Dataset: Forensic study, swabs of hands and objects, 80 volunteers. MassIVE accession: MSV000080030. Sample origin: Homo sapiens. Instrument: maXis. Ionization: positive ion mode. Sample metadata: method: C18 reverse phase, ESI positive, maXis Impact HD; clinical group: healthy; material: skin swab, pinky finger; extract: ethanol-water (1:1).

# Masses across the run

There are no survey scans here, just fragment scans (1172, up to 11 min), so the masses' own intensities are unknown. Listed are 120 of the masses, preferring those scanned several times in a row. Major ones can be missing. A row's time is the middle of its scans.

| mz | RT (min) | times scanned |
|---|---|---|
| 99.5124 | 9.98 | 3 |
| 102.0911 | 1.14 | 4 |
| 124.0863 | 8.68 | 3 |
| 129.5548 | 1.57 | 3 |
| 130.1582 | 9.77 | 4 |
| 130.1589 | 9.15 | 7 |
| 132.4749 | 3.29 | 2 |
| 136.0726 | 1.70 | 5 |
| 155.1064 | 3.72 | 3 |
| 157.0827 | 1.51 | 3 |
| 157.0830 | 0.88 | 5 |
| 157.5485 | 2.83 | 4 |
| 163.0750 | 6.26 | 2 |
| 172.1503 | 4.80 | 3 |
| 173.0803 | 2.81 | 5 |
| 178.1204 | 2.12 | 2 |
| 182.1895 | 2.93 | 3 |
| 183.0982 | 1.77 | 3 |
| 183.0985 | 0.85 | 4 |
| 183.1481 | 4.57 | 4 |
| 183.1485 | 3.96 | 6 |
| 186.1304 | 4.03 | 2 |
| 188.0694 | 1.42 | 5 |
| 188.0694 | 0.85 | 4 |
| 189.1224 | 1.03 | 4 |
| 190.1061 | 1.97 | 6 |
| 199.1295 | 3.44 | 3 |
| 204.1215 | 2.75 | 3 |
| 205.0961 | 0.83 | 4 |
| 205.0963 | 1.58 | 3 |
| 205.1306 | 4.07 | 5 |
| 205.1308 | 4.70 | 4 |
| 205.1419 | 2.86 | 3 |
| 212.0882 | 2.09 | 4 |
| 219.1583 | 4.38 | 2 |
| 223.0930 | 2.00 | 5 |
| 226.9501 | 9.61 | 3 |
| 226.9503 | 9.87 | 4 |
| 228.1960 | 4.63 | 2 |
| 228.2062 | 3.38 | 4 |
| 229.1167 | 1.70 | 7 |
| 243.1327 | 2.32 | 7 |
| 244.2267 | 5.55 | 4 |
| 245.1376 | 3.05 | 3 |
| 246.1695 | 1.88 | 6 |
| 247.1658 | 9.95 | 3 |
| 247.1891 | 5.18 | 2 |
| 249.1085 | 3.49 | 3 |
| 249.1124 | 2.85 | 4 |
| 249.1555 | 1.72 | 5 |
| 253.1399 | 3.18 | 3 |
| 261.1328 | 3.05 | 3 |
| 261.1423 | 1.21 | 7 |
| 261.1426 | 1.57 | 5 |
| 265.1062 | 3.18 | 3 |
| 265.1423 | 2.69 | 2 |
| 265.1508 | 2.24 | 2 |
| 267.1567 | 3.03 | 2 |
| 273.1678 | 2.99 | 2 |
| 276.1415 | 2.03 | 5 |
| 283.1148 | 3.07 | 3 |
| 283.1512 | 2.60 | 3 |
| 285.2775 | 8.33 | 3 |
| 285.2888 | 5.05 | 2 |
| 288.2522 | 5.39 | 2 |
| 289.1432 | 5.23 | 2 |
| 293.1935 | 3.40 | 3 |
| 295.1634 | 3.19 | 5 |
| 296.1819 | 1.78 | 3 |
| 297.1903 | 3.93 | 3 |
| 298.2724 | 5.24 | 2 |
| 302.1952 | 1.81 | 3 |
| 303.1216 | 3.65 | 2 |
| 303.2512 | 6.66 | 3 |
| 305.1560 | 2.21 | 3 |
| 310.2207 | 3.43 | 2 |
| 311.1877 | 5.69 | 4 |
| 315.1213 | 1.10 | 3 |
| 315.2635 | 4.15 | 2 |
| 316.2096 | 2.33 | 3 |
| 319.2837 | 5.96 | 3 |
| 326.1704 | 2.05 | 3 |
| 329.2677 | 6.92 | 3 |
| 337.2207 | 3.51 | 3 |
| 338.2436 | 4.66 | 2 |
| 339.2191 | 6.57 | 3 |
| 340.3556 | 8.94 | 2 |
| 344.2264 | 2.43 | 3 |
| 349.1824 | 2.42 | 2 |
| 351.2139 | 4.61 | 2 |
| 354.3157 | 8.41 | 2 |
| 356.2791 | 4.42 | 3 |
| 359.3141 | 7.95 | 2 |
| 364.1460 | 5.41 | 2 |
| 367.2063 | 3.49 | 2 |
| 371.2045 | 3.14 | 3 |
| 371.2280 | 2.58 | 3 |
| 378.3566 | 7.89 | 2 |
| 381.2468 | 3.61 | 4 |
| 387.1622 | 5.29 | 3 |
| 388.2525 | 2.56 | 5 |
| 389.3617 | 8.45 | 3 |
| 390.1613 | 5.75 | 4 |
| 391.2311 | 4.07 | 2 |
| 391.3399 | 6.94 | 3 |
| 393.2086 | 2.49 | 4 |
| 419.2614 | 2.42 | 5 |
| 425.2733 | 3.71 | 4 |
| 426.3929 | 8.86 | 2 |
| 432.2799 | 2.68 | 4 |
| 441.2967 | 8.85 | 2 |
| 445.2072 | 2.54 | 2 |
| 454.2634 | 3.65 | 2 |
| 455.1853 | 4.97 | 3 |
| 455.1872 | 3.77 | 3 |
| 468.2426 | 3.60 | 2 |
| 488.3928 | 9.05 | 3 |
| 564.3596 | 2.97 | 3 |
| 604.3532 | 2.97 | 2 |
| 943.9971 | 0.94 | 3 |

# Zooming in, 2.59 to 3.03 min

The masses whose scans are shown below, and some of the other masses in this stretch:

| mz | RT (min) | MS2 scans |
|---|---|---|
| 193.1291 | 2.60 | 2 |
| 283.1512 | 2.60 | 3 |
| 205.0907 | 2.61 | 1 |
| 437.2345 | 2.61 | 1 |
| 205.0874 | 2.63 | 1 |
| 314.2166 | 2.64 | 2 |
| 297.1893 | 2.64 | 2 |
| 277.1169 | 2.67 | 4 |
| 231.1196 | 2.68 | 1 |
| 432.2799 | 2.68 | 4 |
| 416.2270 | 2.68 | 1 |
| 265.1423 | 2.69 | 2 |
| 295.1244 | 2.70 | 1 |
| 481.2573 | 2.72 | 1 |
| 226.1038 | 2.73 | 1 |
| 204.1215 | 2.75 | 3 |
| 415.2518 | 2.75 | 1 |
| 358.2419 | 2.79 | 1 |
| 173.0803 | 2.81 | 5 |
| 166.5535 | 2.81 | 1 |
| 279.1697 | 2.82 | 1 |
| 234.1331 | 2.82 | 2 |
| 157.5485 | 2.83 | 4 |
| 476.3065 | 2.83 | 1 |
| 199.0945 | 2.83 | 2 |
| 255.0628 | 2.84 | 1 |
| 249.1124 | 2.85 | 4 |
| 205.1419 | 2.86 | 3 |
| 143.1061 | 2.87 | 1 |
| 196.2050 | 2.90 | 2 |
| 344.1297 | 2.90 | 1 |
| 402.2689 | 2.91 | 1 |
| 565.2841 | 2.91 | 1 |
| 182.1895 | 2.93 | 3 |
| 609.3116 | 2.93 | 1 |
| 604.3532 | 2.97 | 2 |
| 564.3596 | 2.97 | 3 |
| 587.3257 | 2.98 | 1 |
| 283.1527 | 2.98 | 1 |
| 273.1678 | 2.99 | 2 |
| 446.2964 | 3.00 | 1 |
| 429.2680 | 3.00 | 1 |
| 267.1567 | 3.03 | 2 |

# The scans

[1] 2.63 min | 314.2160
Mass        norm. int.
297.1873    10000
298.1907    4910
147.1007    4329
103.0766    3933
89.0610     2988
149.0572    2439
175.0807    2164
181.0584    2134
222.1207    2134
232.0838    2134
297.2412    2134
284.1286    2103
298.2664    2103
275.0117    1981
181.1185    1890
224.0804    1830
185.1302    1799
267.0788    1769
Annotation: Tentative composition C13H32NO7+. This spectrum alone may not be enough to confirm it. Some main peaks are unassigned, so the spectrum may be mixed.

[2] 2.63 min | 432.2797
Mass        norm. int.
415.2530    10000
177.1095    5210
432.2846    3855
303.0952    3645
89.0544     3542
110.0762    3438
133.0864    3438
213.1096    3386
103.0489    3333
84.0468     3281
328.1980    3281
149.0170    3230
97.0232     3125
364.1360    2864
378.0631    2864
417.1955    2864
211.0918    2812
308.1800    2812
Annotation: Ion formula C18H42NO10+; adduct and structure open. A better scan would help confirm this. Some main peaks are unassigned, so the spectrum may be mixed.

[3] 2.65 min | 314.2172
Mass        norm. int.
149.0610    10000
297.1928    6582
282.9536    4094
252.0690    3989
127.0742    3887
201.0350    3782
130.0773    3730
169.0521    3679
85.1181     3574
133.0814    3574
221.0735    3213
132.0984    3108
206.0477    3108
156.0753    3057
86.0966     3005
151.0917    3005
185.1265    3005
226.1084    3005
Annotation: Small ions: 86.0966 C5H12N+.

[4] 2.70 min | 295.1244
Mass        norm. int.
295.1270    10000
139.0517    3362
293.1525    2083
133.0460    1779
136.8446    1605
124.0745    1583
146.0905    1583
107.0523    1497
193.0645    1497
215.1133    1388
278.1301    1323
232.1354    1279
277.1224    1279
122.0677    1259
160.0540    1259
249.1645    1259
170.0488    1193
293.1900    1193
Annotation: No confident match or formula.

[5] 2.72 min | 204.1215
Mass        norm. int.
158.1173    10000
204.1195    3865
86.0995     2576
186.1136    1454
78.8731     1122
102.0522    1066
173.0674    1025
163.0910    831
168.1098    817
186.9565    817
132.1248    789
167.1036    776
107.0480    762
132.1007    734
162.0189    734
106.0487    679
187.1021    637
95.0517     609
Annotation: Ion formula C9H18NO4+; adduct and structure open. (p = 0.96).
Peak formulas, by exact mass:
- 158.1173 C8H16NO2+ loss of CH2O2
- 132.1007 C6H14NO2+ loss of C3H4O2
- 107.0480 C7H7O+
- 106.0487 C3H8NO3+ loss of C6H10O

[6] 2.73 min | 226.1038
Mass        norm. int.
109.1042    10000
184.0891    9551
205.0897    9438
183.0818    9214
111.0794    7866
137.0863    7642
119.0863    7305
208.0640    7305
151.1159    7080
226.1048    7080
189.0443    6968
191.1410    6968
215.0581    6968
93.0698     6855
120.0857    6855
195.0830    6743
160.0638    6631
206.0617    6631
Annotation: Ion formula C9H17NNaO4+; adduct and structure open. This ion alone may not settle the call. Some main peaks are unassigned, so the spectrum may be mixed.

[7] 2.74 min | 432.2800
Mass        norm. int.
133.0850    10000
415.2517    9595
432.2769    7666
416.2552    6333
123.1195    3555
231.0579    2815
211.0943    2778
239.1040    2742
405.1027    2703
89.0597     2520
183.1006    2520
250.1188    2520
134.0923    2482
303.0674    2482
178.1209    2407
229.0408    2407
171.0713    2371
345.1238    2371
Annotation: Tentative composition C18H42NO10+. A better scan would help confirm this. Some main peaks are unassigned, so the spectrum may be mixed.

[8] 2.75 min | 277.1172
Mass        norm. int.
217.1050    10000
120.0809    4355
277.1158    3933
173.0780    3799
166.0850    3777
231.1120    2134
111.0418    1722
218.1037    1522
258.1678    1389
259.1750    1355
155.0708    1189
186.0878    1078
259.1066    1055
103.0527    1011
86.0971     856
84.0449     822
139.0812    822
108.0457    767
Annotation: Likely formula C14H16N2O4 ([M+H]+, ion C14H17N2O4+). Some main peaks are unassigned, so the spectrum may be mixed.

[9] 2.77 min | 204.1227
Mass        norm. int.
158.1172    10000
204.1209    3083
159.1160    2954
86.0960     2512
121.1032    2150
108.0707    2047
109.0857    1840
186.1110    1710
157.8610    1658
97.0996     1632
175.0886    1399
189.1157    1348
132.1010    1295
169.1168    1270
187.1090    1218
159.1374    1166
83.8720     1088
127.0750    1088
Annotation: Ion formula C9H18NO4+; adduct and structure open. Some main peaks are unassigned, so the spectrum may be mixed.

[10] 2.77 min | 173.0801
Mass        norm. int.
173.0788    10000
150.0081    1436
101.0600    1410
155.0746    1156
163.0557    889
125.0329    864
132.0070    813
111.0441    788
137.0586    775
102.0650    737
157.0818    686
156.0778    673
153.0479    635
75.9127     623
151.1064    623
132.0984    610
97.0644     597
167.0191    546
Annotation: Precursor loses 2 H2O to 137.0586. Small ions: 102.0650 C3H8N3O+, 101.0600 C5H9O2+.

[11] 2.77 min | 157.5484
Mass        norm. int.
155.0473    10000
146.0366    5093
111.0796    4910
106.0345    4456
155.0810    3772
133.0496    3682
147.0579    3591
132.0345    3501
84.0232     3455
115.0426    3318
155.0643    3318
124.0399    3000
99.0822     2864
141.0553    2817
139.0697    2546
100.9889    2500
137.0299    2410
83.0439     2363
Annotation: Unassigned.

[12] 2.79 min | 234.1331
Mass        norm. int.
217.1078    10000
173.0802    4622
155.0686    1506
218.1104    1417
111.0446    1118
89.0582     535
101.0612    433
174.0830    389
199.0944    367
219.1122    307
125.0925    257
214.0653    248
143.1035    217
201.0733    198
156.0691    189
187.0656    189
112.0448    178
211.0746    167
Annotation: Likely formula C10H16O5 ([M+NH4]+, ion C10H20NO5+). A better scan would help confirm this. (p = 0.93).
Possible structures for C10H16O5 [M+NH4]+ (probability):
- Lactone G (AA-DEG), O=C1CCCCC(=O)OCCOCCO1 0.25
- other 0.75
Peak formulas, by exact mass:
- 217.1078 C10H17O5+ loss of NH3
- 173.0802 C8H13O4+ loss of C2H7NO
- 111.0446 C6H7O2+

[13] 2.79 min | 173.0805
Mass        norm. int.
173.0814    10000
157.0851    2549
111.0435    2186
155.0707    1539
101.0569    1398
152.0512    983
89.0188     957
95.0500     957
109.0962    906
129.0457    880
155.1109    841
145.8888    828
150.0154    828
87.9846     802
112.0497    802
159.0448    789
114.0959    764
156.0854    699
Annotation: Ion formula C8H13O4+; adduct and structure open. Possibly formed in the source.

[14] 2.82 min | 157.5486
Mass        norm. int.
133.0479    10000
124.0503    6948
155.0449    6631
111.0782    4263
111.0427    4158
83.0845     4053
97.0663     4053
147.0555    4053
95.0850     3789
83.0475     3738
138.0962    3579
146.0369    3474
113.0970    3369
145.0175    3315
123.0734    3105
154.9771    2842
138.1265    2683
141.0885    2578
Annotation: No confident match or formula.

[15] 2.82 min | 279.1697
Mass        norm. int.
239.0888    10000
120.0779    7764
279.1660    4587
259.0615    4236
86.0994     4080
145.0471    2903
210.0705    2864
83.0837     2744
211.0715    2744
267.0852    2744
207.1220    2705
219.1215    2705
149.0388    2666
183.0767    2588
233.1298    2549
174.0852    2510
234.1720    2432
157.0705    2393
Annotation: Tentative composition C15H23N2O3+. Some main peaks are unassigned, so the spectrum may be mixed.

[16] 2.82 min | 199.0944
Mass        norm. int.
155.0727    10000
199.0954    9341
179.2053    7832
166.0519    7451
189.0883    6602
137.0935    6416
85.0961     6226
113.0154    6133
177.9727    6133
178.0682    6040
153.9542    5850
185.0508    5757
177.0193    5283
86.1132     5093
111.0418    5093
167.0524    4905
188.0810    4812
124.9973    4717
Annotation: Not annotated.

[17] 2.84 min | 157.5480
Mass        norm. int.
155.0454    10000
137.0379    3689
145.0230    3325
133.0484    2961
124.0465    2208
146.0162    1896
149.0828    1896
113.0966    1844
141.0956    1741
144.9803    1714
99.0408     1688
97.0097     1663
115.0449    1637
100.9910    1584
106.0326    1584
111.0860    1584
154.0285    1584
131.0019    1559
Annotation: Not annotated.

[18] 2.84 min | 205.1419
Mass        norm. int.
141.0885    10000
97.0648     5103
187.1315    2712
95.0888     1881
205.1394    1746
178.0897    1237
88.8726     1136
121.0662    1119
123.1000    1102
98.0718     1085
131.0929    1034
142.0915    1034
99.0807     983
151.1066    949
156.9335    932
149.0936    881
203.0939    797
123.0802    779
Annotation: Ion formula C10H21O4+; adduct and structure open. A better scan would help confirm this. Some main peaks are unassigned, so the spectrum may be mixed.

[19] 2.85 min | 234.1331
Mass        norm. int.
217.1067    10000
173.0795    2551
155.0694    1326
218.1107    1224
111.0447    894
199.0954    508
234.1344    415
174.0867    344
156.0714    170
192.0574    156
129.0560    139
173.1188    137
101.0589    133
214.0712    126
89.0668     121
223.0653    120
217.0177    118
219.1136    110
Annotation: Ion formula C10H20NO5+; adduct and structure open. (p = 1.00).
Peak formulas, by exact mass:
- 234.1344 C10H20NO5+ (precursor)
- 217.1067 C10H17O5+ loss of NH3
- 199.0954 C10H15O4+ loss of H2O + NH3
- 173.0795 C8H13O4+ loss of C2H7NO
- 155.0694 C8H11O3+
- 111.0447 C6H7O2+

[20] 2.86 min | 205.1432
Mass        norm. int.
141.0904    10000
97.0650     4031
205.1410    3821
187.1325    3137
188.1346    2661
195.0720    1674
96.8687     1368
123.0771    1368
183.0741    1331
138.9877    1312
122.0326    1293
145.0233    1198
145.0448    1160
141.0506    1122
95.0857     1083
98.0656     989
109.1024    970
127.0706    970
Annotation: Ion formula C10H21O4+; adduct and structure open. (p = 0.98).
Peak formulas, by exact mass:
- 205.1410 C10H21O4+ (precursor)
- 187.1325 C10H19O3+ loss of H2O
- 141.0904 C8H13O2+
- 97.0650 C6H9O+
- 95.0857 C7H11+

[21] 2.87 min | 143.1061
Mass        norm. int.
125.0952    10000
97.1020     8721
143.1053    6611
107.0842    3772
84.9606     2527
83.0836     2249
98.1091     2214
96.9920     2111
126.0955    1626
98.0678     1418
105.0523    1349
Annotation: Likely formula C8H14O2 ([M+H]+, ion C8H15O2+). (p = 0.95).
Possible structures for C8H14O2 [M+H]+ (probability):
- CCCC1CCCC(=O)O1 0.20
- gamma-Octanolactone, CCCCC1CCC(=O)O1 0.12
- other 0.68
Peak formulas, by exact mass:
- 143.1053 C8H15O2+ (precursor)
- 125.0952 C8H13O+ loss of H2O
- 107.0842 C8H11+ loss of 2 H2O
- 97.1020 C7H13+ loss of CH2O2

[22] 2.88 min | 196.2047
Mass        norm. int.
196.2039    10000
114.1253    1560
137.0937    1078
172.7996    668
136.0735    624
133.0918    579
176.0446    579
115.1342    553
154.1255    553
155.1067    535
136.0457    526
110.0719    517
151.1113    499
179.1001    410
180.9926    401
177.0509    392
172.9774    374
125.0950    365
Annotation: Tentative composition C13H26N+. A better scan would help confirm this.

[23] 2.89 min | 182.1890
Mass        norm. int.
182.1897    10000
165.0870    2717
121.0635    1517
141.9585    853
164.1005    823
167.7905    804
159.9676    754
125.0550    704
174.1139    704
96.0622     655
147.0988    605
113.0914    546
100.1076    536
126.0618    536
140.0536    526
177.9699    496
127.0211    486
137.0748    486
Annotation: Tentative composition C12H24N+. A better scan would help confirm this.

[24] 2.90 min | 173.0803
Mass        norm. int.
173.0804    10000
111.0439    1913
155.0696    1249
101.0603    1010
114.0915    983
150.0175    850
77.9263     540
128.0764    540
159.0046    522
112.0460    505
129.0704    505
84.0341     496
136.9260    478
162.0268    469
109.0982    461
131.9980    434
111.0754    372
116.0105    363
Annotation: Likely formula C8H12O4 ([M+H]+, ion C8H13O4+).

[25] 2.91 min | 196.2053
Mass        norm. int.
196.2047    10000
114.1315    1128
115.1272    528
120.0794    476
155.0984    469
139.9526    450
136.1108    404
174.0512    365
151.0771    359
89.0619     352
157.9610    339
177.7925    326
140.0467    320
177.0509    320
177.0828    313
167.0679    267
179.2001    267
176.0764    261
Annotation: Tentative composition C13H26N+. A better scan would help confirm this.

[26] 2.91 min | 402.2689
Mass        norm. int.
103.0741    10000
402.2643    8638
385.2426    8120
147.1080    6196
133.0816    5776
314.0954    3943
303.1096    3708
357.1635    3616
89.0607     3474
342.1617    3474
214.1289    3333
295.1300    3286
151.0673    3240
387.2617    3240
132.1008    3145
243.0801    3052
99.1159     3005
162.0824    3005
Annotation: Precursor loses NH3 to 385.2426. Small ions: 99.1159 C7H15+.

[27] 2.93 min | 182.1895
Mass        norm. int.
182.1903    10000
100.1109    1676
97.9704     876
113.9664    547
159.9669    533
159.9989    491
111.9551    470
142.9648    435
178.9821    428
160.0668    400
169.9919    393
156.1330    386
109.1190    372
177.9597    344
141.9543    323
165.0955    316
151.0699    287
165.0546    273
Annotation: Tentative composition C12H24N+.

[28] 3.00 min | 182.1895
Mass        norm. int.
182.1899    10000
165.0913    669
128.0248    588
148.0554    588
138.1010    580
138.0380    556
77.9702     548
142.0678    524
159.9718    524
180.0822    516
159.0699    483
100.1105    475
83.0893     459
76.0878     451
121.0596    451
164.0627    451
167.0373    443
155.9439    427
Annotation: Tentative composition C12H24N+.

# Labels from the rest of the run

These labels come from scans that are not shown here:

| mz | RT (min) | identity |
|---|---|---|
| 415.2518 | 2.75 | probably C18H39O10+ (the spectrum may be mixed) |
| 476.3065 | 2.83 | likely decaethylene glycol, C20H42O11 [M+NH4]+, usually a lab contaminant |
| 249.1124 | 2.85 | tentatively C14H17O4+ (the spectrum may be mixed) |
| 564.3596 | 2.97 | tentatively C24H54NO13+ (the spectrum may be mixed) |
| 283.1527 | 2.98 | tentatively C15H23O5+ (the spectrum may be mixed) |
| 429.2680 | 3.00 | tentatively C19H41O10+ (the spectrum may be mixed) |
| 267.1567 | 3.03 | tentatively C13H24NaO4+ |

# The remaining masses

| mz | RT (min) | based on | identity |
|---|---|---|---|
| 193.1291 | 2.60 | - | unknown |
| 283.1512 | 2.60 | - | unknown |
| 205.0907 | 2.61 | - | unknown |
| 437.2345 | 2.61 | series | likely a PEG-type polymer or detergent, in a series 44.026 Da apart in neutral mass |
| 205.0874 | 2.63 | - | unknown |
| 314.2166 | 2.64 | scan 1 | tentatively C13H32NO7+ (the spectrum may be mixed), in a PEG-type series, so probably a contaminant |
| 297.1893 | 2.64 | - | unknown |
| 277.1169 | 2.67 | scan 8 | probably C14H16N2O4 [M+H]+ (the spectrum may be mixed) |
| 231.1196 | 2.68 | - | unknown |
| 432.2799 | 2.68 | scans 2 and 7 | probably C18H42NO10+ (the spectrum may be mixed) |
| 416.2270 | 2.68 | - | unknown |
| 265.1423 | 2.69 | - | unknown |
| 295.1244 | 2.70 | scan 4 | unknown |
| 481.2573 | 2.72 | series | likely a PEG-type polymer or detergent, in a series 44.026 Da apart in neutral mass |
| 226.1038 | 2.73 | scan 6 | probably C9H17NNaO4+ (the spectrum may be mixed) |
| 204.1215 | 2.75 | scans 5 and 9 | C9H18NO4+ |
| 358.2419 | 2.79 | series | likely a PEG-type polymer or detergent, in a series 44.026 Da apart in neutral mass |
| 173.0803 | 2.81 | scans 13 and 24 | probably C8H12O4 [M+H]+ |
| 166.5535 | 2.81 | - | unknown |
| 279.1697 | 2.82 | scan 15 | tentatively C15H23N2O3+ (the spectrum may be mixed) |
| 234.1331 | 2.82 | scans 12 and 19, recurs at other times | probably C10H16O5 [M+NH4]+ (perhaps background, or a peak's tail) |
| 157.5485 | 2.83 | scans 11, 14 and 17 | unknown |
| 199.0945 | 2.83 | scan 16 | unknown |
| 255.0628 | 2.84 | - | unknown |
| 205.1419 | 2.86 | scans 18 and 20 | probably C10H21O4+ (the spectrum may be mixed) |
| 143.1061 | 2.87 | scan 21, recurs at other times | probably C8H14O2 [M+H]+ (perhaps background, or a peak's tail) |
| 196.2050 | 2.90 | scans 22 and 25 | tentatively C13H26N+ |
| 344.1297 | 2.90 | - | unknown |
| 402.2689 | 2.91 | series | likely a PEG-type polymer or detergent, in a series 44.026 Da apart in neutral mass |
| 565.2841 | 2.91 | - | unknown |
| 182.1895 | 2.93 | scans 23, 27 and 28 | tentatively C12H24N+ |
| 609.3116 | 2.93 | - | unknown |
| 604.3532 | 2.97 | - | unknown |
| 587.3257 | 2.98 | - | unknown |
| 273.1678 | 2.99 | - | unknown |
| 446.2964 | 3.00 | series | likely a PEG-type polymer or detergent, in a series 44.026 Da apart in neutral mass |